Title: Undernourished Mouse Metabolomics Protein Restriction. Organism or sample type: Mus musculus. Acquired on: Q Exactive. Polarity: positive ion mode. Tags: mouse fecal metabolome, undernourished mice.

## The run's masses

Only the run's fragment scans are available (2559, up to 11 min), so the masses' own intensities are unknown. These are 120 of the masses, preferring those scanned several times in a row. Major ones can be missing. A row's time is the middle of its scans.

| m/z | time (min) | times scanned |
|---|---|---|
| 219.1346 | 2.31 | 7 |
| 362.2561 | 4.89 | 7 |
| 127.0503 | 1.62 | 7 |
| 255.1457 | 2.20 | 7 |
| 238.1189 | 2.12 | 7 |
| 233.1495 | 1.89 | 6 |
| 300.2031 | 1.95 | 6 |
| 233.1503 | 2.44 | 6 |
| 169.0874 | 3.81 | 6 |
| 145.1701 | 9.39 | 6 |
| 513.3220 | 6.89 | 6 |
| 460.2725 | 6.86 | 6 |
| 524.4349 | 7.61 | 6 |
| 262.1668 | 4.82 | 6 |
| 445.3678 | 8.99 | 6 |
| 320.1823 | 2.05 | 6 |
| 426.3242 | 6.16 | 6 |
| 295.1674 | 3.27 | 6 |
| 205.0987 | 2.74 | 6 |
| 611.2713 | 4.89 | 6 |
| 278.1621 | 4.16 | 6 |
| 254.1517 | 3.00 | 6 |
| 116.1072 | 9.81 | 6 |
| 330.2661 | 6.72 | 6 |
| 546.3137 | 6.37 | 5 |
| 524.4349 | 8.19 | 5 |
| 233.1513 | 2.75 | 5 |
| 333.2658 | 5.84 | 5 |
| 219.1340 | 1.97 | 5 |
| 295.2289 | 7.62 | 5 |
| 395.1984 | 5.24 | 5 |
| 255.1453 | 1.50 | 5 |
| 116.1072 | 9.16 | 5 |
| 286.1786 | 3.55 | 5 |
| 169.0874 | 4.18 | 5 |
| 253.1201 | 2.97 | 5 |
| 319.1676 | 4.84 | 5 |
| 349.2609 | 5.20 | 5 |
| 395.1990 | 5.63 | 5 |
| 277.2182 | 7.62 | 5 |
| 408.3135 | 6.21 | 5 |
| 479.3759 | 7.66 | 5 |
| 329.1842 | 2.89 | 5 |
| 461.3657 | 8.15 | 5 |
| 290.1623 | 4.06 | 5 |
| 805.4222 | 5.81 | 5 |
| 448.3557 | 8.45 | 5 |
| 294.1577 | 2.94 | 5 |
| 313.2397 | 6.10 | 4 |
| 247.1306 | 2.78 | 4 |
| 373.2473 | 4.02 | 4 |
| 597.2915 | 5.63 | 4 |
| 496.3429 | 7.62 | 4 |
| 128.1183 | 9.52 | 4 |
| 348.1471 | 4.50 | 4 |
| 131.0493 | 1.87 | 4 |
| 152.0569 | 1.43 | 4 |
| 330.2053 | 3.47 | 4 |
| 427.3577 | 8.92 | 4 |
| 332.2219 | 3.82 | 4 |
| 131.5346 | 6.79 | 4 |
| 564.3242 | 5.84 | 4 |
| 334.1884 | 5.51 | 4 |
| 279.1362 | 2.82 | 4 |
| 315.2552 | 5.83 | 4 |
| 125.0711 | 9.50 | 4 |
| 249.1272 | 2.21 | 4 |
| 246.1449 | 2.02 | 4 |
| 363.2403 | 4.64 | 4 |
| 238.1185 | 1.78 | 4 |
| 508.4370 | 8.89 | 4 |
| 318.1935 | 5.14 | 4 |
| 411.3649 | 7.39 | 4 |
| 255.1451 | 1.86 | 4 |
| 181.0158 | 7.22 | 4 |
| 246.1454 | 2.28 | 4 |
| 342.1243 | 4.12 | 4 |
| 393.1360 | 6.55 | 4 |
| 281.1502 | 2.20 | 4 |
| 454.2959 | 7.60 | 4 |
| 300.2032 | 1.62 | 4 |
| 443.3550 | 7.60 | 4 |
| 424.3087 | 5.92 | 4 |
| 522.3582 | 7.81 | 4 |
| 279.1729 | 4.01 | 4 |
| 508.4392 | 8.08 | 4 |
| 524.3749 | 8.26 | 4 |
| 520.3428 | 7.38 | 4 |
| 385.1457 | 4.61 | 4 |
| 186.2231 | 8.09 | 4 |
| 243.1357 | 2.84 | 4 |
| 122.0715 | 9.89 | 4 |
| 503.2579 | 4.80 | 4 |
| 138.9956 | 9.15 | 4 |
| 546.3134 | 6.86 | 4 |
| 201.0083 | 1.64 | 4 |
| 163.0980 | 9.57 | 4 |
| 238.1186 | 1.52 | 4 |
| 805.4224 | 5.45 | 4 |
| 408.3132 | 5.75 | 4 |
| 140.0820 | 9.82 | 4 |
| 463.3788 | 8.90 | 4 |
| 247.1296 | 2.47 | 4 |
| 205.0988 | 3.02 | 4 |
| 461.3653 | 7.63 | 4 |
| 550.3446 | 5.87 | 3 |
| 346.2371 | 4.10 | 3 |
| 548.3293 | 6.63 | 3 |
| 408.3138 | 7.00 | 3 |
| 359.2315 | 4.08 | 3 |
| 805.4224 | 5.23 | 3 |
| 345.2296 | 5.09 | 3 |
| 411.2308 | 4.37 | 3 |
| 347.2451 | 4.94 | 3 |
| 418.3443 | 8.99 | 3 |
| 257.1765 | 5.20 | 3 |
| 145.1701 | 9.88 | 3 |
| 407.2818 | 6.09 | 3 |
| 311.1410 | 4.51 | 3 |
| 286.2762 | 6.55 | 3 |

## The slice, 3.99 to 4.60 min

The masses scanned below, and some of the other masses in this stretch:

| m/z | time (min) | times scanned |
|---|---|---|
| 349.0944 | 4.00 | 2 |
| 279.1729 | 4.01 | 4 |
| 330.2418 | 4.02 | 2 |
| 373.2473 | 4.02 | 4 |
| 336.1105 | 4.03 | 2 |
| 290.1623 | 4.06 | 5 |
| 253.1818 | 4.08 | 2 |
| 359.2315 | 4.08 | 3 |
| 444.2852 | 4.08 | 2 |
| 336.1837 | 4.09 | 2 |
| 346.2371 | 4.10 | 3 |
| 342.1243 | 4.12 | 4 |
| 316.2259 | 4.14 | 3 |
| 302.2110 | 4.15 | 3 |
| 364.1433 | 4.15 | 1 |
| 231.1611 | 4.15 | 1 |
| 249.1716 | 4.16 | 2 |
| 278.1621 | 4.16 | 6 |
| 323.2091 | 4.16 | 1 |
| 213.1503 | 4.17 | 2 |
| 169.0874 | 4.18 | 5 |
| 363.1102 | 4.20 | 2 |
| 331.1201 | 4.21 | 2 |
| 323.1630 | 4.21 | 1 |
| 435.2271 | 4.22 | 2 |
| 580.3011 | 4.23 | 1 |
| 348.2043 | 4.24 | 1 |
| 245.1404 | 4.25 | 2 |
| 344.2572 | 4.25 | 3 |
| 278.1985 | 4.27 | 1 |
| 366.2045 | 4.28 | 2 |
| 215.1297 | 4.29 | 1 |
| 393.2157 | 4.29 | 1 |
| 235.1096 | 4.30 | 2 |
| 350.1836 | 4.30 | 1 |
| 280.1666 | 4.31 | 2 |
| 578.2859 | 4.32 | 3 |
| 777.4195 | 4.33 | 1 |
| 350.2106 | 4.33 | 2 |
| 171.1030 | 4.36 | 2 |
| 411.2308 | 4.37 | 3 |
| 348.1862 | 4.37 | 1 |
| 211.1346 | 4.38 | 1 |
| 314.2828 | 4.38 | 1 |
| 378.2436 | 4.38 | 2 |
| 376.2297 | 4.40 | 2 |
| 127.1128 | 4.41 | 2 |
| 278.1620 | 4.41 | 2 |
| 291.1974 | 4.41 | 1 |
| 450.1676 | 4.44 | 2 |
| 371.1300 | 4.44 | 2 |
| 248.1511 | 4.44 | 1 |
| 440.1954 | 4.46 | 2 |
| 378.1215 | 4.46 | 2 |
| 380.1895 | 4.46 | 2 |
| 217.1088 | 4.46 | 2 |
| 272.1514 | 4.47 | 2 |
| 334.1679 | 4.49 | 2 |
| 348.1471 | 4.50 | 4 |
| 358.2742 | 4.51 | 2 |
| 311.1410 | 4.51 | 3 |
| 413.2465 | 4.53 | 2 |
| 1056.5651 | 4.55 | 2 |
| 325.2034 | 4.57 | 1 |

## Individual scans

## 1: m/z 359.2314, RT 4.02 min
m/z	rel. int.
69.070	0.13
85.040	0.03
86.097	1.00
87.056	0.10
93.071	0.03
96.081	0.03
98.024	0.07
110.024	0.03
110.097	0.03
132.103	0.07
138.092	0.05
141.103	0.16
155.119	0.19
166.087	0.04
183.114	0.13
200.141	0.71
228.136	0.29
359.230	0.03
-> [M+H]+ of C16H30N4O5; a weak lead is Asn-Leu-Ile, CCC(C)C(NC(=O)C(CC(C)C)NC(=O)C(N)CC(N)=O)C(=O)O or something close to it. (p = 0.52). Likely class: Polypeptides.
Peak formulas, by exact mass: 359.230 C16H31N4O5+ precursor | 228.136 C10H18N3O3+ | 200.141 C9H18N3O2+ | 183.114 C9H15N2O2+ | 155.119 C8H15N2O+ | 141.103 C7H13N2O+ | 138.092 C8H12NO+ | 132.103 C6H14NO2+ | 98.024 C4H4NO2+ | 87.056 C3H7N2O+ | 86.097 C5H12N+ | 69.070 C5H9+

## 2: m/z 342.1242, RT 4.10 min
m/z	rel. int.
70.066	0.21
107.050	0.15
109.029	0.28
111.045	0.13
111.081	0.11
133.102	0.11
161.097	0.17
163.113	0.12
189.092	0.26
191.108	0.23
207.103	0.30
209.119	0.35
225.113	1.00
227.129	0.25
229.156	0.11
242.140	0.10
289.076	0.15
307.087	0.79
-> Best ion formula, uncertain: C12H24NO8S+.

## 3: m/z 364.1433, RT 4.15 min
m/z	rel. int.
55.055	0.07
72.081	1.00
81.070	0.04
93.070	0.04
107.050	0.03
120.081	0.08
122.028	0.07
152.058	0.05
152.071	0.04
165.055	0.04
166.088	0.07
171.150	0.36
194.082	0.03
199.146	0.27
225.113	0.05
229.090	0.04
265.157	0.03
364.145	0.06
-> Ion C15H26NO7S+, likely [M+H]+ of C15H25NO7S; structure open. This scan alone may not settle the call. (p = 0.77).
Chance of each structure for C15H25NO7S [M+H]+: NC(CSC(CC(=O)CCCCCCCC(=O)O)C(=O)O)C(=O)O (in silico): 12% | none of these: 88%
Peak formulas, by exact mass: 364.145 C15H26NO7S+ precursor | 229.090 C11H17O3S+ | 225.113 C12H17O4+ | 166.088 C9H12NO2+ | 165.055 C9H9O3+ | 122.028 C3H8NO2S+ | 120.081 C8H10N+ | 81.070 C6H9+ | 72.081 C4H10N+ | 55.055 C4H7+

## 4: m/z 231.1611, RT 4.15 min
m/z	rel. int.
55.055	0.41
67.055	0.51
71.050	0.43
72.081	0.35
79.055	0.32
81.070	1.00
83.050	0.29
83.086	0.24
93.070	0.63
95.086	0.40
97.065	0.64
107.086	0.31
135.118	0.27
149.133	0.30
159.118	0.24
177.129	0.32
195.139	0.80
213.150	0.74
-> Ion C12H23O4+, likely [M+H]+ of C12H22O4; structure open. (p = 0.85).
Chance of each structure for C12H22O4 [M+H]+: Dodecanedioic acid, O=C(O)CCCCCCCCCCC(=O)O: 26% | none of these: 74%
Peak formulas, by exact mass: 213.150 C12H21O3+ | 195.139 C12H19O2+ | 177.129 C12H17O+ | 159.118 C12H15+ | 149.133 C11H17+ | 135.118 C10H15+ | 107.086 C8H11+ | 97.065 C6H9O+ | 95.086 C7H11+ | 93.070 C7H9+ | 83.086 C6H11+ | 83.050 C5H7O+ | 81.070 C6H9+ | 79.055 C6H7+ | 71.050 C4H7O+ | 67.055 C5H7+ | 55.055 C4H7+

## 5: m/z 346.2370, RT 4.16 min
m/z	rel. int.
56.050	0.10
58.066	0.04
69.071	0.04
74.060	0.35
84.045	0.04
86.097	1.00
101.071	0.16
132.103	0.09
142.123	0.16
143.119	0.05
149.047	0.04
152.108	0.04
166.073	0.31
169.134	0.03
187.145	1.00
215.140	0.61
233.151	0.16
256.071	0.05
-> Ion C16H32N3O5+, likely [M+H]+ of C16H31N3O5; structure open. (p = 0.98). Likely class: Polypeptides.
Chance of each structure for C16H31N3O5 [M+H]+: Thr-Ile-Ile, CCC(C)C(NC(=O)C(NC(=O)C(N)C(C)O)C(C)CC)C(=O)O: 13% | Thr-Ile-Leu, CCC(C)C(NC(=O)C(N)C(C)O)C(=O)NC(CC(C)C)C(=O)O: 7% | Thr-Leu-Ile, CCC(C)C(NC(=O)C(CC(C)C)NC(=O)C(N)C(C)O)C(=O)O: 5% | none of these: 75%
Peak formulas, by exact mass: 233.151 C10H21N2O4+ | 215.140 C10H19N2O3+ | 187.145 C9H19N2O2+ | 143.119 C7H15N2O+ | 142.123 C8H16NO+ | 132.103 C6H14NO2+ | 101.071 C4H9N2O+ | 86.097 C5H12N+ | 84.045 C4H6NO+ | 74.060 C3H8NO+ | 56.050 C3H6N+

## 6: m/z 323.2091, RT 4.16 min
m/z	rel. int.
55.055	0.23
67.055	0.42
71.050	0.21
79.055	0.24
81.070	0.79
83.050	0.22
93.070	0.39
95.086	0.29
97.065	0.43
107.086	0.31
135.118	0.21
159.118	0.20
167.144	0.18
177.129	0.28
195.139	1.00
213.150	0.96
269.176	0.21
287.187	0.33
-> A weak lead: MG 12:0;O3, C15H30O7, [M+H]+. (p = 0.51).
Peak formulas, by exact mass: 287.187 C15H27O5+ | 269.176 C15H25O4+ | 213.150 C12H21O3+ | 195.139 C12H19O2+ | 177.129 C12H17O+ | 167.144 C11H19O+ | 159.118 C12H15+ | 135.118 C10H15+ | 107.086 C8H11+ | 97.065 C6H9O+ | 95.086 C7H11+ | 93.070 C7H9+ | 83.050 C5H7O+ | 81.070 C6H9+ | 79.055 C6H7+ | 71.050 C4H7O+ | 67.055 C5H7+ | 55.055 C4H7+

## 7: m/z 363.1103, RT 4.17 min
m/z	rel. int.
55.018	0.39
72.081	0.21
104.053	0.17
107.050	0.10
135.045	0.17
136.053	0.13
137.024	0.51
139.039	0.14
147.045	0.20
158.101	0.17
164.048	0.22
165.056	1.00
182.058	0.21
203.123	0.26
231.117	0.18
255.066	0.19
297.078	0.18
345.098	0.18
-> Ion C18H19O8+, likely [M+H]+ of C18H18O8; structure open. (p = 0.89).
Peak formulas, by exact mass: 345.098 C18H17O7+ | 297.078 C17H13O5+ | 255.066 C15H11O4+ | 182.058 C9H10O4+• | 165.056 C9H9O3+ | 164.048 C9H8O3+• | 147.045 C9H7O2+ | 139.039 C7H7O3+ | 137.024 C7H5O3+ | 136.053 C8H8O2+• | 135.045 C8H7O2+ | 107.050 C7H7O+ | 55.018 C3H3O+

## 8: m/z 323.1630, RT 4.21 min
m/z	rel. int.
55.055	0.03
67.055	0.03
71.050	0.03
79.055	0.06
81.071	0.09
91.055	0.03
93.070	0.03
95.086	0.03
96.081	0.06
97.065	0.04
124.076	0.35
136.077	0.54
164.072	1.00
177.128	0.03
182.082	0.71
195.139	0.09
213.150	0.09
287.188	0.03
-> Composition C16H23N2O5+; not identified further. This scan alone may not settle the call. (p = 0.95).
Peak formulas, by exact mass: 213.150 C12H21O3+ | 195.139 C12H19O2+ | 182.082 C9H12NO3+ | 164.072 C9H10NO2+ | 136.077 C8H10NO+ | 124.076 C7H10NO+ | 97.065 C6H9O+ | 96.081 C6H10N+ | 81.071 C6H9+ | 79.055 C6H7+

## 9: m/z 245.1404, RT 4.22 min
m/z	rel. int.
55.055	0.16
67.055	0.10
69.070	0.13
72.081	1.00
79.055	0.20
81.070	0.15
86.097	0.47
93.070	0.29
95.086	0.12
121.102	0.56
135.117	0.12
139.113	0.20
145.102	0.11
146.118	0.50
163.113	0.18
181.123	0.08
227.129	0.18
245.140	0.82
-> Neutral losses: H2O to 227.129. Fragments with one fitting formula: 135.117 C10H15+, 121.102 C9H13+, 95.086 C7H11+, 93.070 C7H9+, 86.097 C5H12N+, 81.070 C6H9+, 79.055 C6H7+, 72.081 C4H10N+, 69.070 C5H9+, 67.055 C5H7+, 55.055 C4H7+. Often a marker: 86.097 (leucine or isoleucine immonium); isomers are possible.

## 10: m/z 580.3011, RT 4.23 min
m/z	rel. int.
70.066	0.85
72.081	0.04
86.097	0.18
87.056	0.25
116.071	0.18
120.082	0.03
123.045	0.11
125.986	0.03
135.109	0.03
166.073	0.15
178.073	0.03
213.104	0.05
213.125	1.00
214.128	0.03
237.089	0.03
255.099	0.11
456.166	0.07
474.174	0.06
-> Fragments with one fitting formula: 116.071 C5H10NO2+, 87.056 C3H7N2O+, 86.097 C5H12N+, 70.066 C4H8N+. Often a marker: 86.097 (leucine or isoleucine immonium), 70.066 (proline immonium); isomers are possible.

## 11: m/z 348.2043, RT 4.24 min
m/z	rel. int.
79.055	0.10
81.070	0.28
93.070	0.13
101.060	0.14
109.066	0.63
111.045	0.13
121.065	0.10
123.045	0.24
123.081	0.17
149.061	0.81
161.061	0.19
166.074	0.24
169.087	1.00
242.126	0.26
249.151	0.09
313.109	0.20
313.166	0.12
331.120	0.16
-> Best ion formula, uncertain: C16H30NO7+. (p = 0.72).
Peak formulas, by exact mass: 313.166 C16H25O6+ | 249.151 C15H21O3+ | 242.126 C8H20NO7+ | 169.087 C9H13O3+ | 161.061 C10H9O2+ | 149.061 C9H9O2+ | 123.081 C8H11O+ | 123.045 C7H7O2+ | 121.065 C8H9O+ | 111.045 C6H7O2+ | 109.066 C7H9O+ | 101.060 C5H9O2+ | 93.070 C7H9+ | 81.070 C6H9+ | 79.055 C6H7+

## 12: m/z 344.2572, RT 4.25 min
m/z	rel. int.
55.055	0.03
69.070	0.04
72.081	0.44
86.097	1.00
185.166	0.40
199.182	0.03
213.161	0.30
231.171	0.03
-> Ion C17H34N3O4+, likely [M+H]+ of C17H33N3O4; structure open. (p = 0.99). Likely class: Polypeptides.
Chance of each structure for C17H33N3O4 [M+H]+: Val-Ile-Ile, CCC(C)C(NC(=O)C(NC(=O)C(N)C(C)C)C(C)CC)C(=O)O: 6% | Val-Ile-Leu, CCC(C)C(NC(=O)C(N)C(C)C)C(=O)NC(CC(C)C)C(=O)O: 4% | Val-Leu-Ile, CCC(C)C(NC(=O)C(CC(C)C)NC(=O)C(N)C(C)C)C(=O)O: 3% | none of these: 87%
Peak formulas, by exact mass: 213.161 C11H21N2O2+ | 185.166 C10H21N2O+ | 86.097 C5H12N+ | 72.081 C4H10N+ | 69.070 C5H9+

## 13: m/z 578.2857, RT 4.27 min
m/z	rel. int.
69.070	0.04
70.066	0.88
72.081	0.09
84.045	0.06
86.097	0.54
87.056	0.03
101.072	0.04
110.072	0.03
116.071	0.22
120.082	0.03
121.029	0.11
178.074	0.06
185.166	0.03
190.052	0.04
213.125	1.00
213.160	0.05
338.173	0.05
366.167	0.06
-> Best ion formula, uncertain: C27H40N5O9+. (p = 0.66).
Peak formulas, by exact mass: 366.167 C17H24N3O6+ | 338.173 C16H24N3O5+ | 213.125 C10H17N2O3+ | 178.074 C7H8N5O+ | 121.029 C7H5O2+ | 116.071 C5H10NO2+ | 101.072 C4H9N2O+ | 86.097 C5H12N+ | 84.045 C4H6NO+ | 72.081 C4H10N+ | 70.066 C4H8N+

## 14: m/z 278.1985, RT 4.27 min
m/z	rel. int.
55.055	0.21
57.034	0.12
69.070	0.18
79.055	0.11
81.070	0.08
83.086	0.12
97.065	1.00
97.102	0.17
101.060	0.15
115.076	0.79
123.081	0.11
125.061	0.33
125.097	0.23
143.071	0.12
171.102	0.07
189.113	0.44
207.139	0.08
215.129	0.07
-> Ion C13H28NO5+, likely [M+NH4]+ of C13H24O5; structure open. (p = 0.88).
Chance of each structure for C13H24O5 [M+NH4]+: 9-(4-hydroxybutoxy)-9-oxononanoic acid, O=C(O)CCCCCCCC(=O)OCCCCO: 15% | none of these: 85%
Peak formulas, by exact mass: 215.129 C11H19O4+ | 207.139 C13H19O2+ | 189.113 C9H17O4+ | 143.071 C7H11O3+ | 125.097 C8H13O+ | 125.061 C7H9O2+ | 123.081 C8H11O+ | 115.076 C6H11O2+ | 101.060 C5H9O2+ | 97.102 C7H13+ | 97.065 C6H9O+ | 83.086 C6H11+ | 81.070 C6H9+ | 79.055 C6H7+ | 69.070 C5H9+ | 57.034 C3H5O+ | 55.055 C4H7+

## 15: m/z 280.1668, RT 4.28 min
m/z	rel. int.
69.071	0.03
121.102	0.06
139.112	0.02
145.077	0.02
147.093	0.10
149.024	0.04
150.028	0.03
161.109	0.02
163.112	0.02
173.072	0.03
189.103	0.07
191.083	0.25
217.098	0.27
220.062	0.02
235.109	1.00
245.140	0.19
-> Best ion formula, uncertain: C14H22N3O3+. (p = 0.86).
Peak formulas, by exact mass: 235.109 C12H15N2O3+ | 217.098 C12H13N2O2+ | 191.083 C10H11N2O2+ | 189.103 C11H13N2O+ | 147.093 C9H11N2+ | 121.102 C9H13+

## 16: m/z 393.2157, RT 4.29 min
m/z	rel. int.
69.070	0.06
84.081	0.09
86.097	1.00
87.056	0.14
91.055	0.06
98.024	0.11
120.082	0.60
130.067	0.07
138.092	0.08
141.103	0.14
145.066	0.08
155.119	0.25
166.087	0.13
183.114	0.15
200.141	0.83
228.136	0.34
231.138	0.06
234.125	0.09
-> [M+H]+ of C19H28N4O5; a weak lead is Asn-Ile-Phe, CCC(C)C(NC(=O)C(N)CC(N)=O)C(=O)NC(Cc1ccccc1)C(=O)O or something close to it. (p = 0.52). Likely class: Polypeptides.
Chance of each structure for C19H28N4O5 [M+H]+: Asn-Ile-Phe, CCC(C)C(NC(=O)C(N)CC(N)=O)C(=O)NC(Cc1ccccc1)C(=O)O: 10% | Asn-Leu-Phe, CC(C)CC(NC(=O)C(N)CC(N)=O)C(=O)NC(Cc1ccccc1)C(=O)O: 8% | none of these: 82%
Peak formulas, by exact mass: 234.125 C12H16N3O2+ | 228.136 C10H18N3O3+ | 200.141 C9H18N3O2+ | 183.114 C9H15N2O2+ | 166.087 C9H12NO2+ | 155.119 C8H15N2O+ | 145.066 C10H9O+ | 141.103 C7H13N2O+ | 138.092 C8H12NO+ | 130.067 C9H8N+ | 120.082 C8H10N+ | 98.024 C4H4NO2+ | 91.055 C7H7+ | 87.056 C3H7N2O+ | 86.097 C5H12N+ | 84.081 C5H10N+ | 69.070 C5H9+

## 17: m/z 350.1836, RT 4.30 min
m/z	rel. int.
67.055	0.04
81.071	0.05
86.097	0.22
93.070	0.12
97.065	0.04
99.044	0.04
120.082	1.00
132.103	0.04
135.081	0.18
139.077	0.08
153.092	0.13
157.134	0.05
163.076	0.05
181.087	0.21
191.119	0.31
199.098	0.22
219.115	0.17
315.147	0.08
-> Best ion formula, uncertain: C16H30NO5S+. What was isolated is the M+2 isotope of that ion. (p = 0.62)

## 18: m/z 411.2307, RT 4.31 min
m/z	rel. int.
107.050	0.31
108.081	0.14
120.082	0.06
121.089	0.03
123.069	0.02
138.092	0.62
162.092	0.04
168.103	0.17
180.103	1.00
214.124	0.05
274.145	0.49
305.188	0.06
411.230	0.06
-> Ion C24H31N2O4+, likely [M+H]+ of C24H30N2O4; structure open. (p = 0.89).
Peak formulas, by exact mass: 411.230 C24H31N2O4+ precursor | 305.188 C17H25N2O3+ | 274.145 C16H20NO3+ | 214.124 C14H16NO+ | 180.103 C10H14NO2+ | 168.103 C9H14NO2+ | 162.092 C10H12NO+ | 138.092 C8H12NO+ | 120.082 C8H10N+ | 108.081 C7H10N+ | 107.050 C7H7O+

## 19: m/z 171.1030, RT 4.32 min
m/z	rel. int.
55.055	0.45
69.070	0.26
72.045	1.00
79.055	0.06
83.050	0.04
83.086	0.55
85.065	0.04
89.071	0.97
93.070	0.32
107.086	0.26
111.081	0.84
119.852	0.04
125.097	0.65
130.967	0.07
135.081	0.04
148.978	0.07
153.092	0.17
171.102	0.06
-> Ion C9H15O3+, likely [M+H]+ of C9H14O3; structure open. (p = 0.83).
Peak formulas, by exact mass: 171.102 C9H15O3+ precursor | 153.092 C9H13O2+ | 135.081 C9H11O+ | 125.097 C8H13O+ | 111.081 C7H11O+ | 107.086 C8H11+ | 93.070 C7H9+ | 83.086 C6H11+ | 79.055 C6H7+ | 69.070 C5H9+ | 55.055 C4H7+

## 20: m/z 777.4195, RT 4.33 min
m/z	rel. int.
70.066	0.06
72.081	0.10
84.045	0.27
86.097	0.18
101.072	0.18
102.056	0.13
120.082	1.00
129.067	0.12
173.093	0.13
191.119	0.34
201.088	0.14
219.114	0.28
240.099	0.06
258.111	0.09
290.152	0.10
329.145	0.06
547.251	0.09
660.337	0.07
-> Ion C36H57N8O11+, likely [M+H]+ of C36H56N8O11; structure open. (p = 0.72).
Peak formulas, by exact mass: 660.337 C31H46N7O9+ | 547.251 C20H35N8O10+ | 290.152 C15H20N3O3+ | 219.114 C12H15N2O2+ | 191.119 C11H15N2O+ | 173.093 C7H13N2O3+ | 129.067 C5H9N2O2+ | 120.082 C8H10N+ | 102.056 C4H8NO2+ | 101.072 C4H9N2O+ | 86.097 C5H12N+ | 84.045 C4H6NO+ | 72.081 C4H10N+ | 70.066 C4H8N+

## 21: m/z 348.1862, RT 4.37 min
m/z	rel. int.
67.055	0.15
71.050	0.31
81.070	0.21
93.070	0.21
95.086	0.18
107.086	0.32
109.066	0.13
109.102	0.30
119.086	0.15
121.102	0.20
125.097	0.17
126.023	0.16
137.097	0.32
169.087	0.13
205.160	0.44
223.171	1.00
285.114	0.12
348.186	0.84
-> Ion C16H30NO5S+, likely [M+H]+ of C16H29NO5S; structure open. (p = 0.75).
Peak formulas, by exact mass: 348.186 C16H30NO5S+ precursor | 223.171 C14H23O2+ | 205.160 C14H21O+ | 169.087 C9H13O3+ | 137.097 C9H13O+ | 126.023 C2H8NO3S+ | 125.097 C8H13O+ | 121.102 C9H13+ | 119.086 C9H11+ | 109.102 C8H13+ | 109.066 C7H9O+ | 107.086 C8H11+ | 95.086 C7H11+ | 93.070 C7H9+ | 81.070 C6H9+ | 71.050 C4H7O+ | 67.055 C5H7+

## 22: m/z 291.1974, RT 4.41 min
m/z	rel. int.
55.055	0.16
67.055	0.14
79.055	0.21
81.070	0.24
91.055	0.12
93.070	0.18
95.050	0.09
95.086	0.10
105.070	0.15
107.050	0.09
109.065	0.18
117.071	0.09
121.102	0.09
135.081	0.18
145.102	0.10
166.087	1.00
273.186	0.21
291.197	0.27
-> Composition C18H27O3+; not identified further. (p = 0.97).
Peak formulas, by exact mass: 291.197 C18H27O3+ precursor | 273.186 C18H25O2+ | 145.102 C11H13+ | 135.081 C9H11O+ | 121.102 C9H13+ | 117.071 C9H9+ | 109.065 C7H9O+ | 107.050 C7H7O+ | 105.070 C8H9+ | 95.086 C7H11+ | 95.050 C6H7O+ | 93.070 C7H9+ | 91.055 C7H7+ | 81.070 C6H9+ | 79.055 C6H7+ | 67.055 C5H7+ | 55.055 C4H7+

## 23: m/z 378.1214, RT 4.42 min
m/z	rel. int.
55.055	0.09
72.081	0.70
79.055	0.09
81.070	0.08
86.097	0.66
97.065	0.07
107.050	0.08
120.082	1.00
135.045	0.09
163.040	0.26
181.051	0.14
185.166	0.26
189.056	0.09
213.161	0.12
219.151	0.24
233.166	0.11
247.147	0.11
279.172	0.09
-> Best ion formula, uncertain: C18H20NO8+. This scan alone may not settle the call. (p = 0.74).
Peak formulas, by exact mass: 189.056 C11H9O3+ | 181.051 C9H9O4+ | 163.040 C9H7O3+ | 135.045 C8H7O2+ | 107.050 C7H7O+ | 97.065 C6H9O+ | 81.070 C6H9+ | 79.055 C6H7+ | 55.055 C4H7+

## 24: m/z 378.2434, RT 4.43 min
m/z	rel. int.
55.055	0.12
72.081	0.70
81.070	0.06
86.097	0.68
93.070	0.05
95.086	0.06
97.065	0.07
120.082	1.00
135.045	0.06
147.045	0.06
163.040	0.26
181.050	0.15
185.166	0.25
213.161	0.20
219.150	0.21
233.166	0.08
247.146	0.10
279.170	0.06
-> [M+H]+ of C20H31N3O4; a weak lead is Val-Phe-Ile, CCC(C)C(NC(=O)C(Cc1ccccc1)NC(=O)C(N)C(C)C)C(=O)O or something close to it. (p = 0.52). Likely class: Polypeptides.
Peak formulas, by exact mass: 247.146 C14H19N2O2+ | 233.166 C14H21N2O+ | 219.150 C13H19N2O+ | 213.161 C11H21N2O2+ | 185.166 C10H21N2O+ | 181.050 C9H9O4+ | 163.040 C9H7O3+ | 147.045 C9H7O2+ | 135.045 C8H7O2+ | 120.082 C8H10N+ | 97.065 C6H9O+ | 95.086 C7H11+ | 93.070 C7H9+ | 86.097 C5H12N+ | 81.070 C6H9+ | 72.081 C4H10N+ | 55.055 C4H7+

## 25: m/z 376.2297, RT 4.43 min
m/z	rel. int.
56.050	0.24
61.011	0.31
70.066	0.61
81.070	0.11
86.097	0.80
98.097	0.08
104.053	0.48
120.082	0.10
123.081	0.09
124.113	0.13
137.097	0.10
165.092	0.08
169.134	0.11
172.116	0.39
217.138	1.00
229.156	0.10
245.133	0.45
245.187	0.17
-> Ion C17H34N3O4S+, likely [M+H]+ of C17H33N3O4S; structure open. (p = 0.84).
Peak formulas, by exact mass: 245.187 C12H25N2O3+ | 245.133 C11H21N2O2S+ | 229.156 C11H21N2O3+ | 217.138 C10H21N2OS+ | 172.116 C9H18NS+ | 169.134 C9H17N2O+ | 165.092 C10H13O2+ | 137.097 C9H13O+ | 124.113 C8H14N+ | 123.081 C8H11O+ | 120.082 C8H10N+ | 104.053 C4H10NS+ | 98.097 C6H12N+ | 86.097 C5H12N+ | 81.070 C6H9+ | 70.066 C4H8N+ | 61.011 C2H5S+ | 56.050 C3H6N+

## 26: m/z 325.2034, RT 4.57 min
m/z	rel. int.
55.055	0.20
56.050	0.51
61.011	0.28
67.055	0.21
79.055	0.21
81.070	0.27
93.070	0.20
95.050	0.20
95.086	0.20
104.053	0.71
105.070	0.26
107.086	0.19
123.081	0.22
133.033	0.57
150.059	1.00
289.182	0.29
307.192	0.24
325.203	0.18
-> Neutral losses: H2O to 307.192, 2 H2O to 289.182. Fragments with one fitting formula: 107.086 C8H11+, 105.070 C8H9+, 95.086 C7H11+, 93.070 C7H9+, 81.070 C6H9+, 79.055 C6H7+, 67.055 C5H7+, 56.050 C3H6N+, 55.055 C4H7+.

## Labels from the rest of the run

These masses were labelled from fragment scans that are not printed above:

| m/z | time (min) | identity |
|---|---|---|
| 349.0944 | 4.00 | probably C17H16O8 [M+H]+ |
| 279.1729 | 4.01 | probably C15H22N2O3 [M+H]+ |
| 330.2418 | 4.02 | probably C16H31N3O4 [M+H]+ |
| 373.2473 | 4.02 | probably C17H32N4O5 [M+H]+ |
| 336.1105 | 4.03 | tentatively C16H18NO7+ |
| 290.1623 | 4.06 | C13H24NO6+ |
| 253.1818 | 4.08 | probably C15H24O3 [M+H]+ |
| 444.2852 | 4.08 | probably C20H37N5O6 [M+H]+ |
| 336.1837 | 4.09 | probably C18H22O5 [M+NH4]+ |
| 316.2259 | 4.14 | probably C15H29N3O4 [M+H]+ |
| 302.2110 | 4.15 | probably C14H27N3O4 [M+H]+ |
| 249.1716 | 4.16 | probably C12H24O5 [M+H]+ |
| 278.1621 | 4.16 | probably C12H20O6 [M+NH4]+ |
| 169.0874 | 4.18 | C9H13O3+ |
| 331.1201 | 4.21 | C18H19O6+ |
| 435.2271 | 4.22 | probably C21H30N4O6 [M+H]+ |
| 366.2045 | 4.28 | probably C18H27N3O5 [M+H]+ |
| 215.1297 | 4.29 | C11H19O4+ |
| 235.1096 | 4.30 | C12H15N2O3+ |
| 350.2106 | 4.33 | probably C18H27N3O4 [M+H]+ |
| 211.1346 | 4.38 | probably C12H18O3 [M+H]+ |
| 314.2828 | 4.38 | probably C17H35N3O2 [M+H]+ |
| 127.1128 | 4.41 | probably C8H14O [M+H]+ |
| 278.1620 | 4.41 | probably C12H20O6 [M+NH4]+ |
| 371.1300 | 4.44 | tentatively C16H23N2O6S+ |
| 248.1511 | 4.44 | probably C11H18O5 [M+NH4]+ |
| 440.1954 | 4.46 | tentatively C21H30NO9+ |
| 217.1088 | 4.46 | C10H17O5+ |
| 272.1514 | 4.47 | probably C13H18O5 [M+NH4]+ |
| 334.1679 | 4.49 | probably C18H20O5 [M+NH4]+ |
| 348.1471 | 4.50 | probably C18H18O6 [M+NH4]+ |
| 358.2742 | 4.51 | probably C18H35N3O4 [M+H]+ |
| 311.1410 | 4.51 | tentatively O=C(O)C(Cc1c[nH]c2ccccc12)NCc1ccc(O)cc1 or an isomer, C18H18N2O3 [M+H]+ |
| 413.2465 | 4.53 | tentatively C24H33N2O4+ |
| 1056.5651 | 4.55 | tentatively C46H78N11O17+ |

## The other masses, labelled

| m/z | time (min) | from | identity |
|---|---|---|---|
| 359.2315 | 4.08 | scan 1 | tentatively Asn-Leu-Ile or an isomer, C16H30N4O5 [M+H]+ |
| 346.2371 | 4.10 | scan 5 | probably C16H31N3O5 [M+H]+ |
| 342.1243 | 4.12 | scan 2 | tentatively C12H24NO8S+ |
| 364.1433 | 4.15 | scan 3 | probably C15H25NO7S [M+H]+ |
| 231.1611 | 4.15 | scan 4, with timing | probably [M+H-H2O]+ of the molecule that gives 249.1716 (C12H24O5) |
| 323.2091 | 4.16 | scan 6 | tentatively MG 12:0;O3, C15H30O7 [M+H]+ |
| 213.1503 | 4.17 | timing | probably [M+H-2H2O]+ of the molecule that gives 249.1716 (C12H24O5) |
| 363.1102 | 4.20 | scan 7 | probably C18H18O8 [M+H]+ |
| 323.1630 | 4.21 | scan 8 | probably C16H23N2O5+ |
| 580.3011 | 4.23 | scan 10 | no label |
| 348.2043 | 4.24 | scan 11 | tentatively C16H30NO7+ |
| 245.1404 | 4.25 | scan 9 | no label |
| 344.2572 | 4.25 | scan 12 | probably C17H33N3O4 [M+H]+ |
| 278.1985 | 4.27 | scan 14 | probably C13H24O5 [M+NH4]+ |
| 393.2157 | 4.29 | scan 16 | tentatively Asn-Ile-Phe or an isomer, C19H28N4O5 [M+H]+ |
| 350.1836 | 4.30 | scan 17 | perhaps an isotope peak of C16H30NO5S+ |
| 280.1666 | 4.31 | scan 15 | tentatively C14H22N3O3+ |
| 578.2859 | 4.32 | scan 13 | tentatively C27H40N5O9+ |
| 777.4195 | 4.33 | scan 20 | probably C36H56N8O11 [M+H]+ |
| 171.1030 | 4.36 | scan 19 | probably C9H14O3 [M+H]+ |
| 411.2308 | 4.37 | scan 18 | probably C24H30N2O4 [M+H]+ |
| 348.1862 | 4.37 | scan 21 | probably C16H29NO5S [M+H]+ |
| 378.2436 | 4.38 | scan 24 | tentatively Val-Phe-Ile or an isomer, C20H31N3O4 [M+H]+ |
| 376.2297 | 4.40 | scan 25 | probably C17H33N3O4S [M+H]+ |
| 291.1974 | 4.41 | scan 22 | C18H27O3+ |
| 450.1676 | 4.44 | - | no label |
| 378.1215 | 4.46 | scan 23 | tentatively C18H20NO8+ |
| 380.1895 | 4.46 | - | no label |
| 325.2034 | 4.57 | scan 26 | no label |

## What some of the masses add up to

- At 4.16 min, 3 masses probably come from one molecule, C12H24O5: 249.1716 [M+H]+, 231.1611 [M+H-H2O]+ and 213.1503 [M+H-2H2O]+.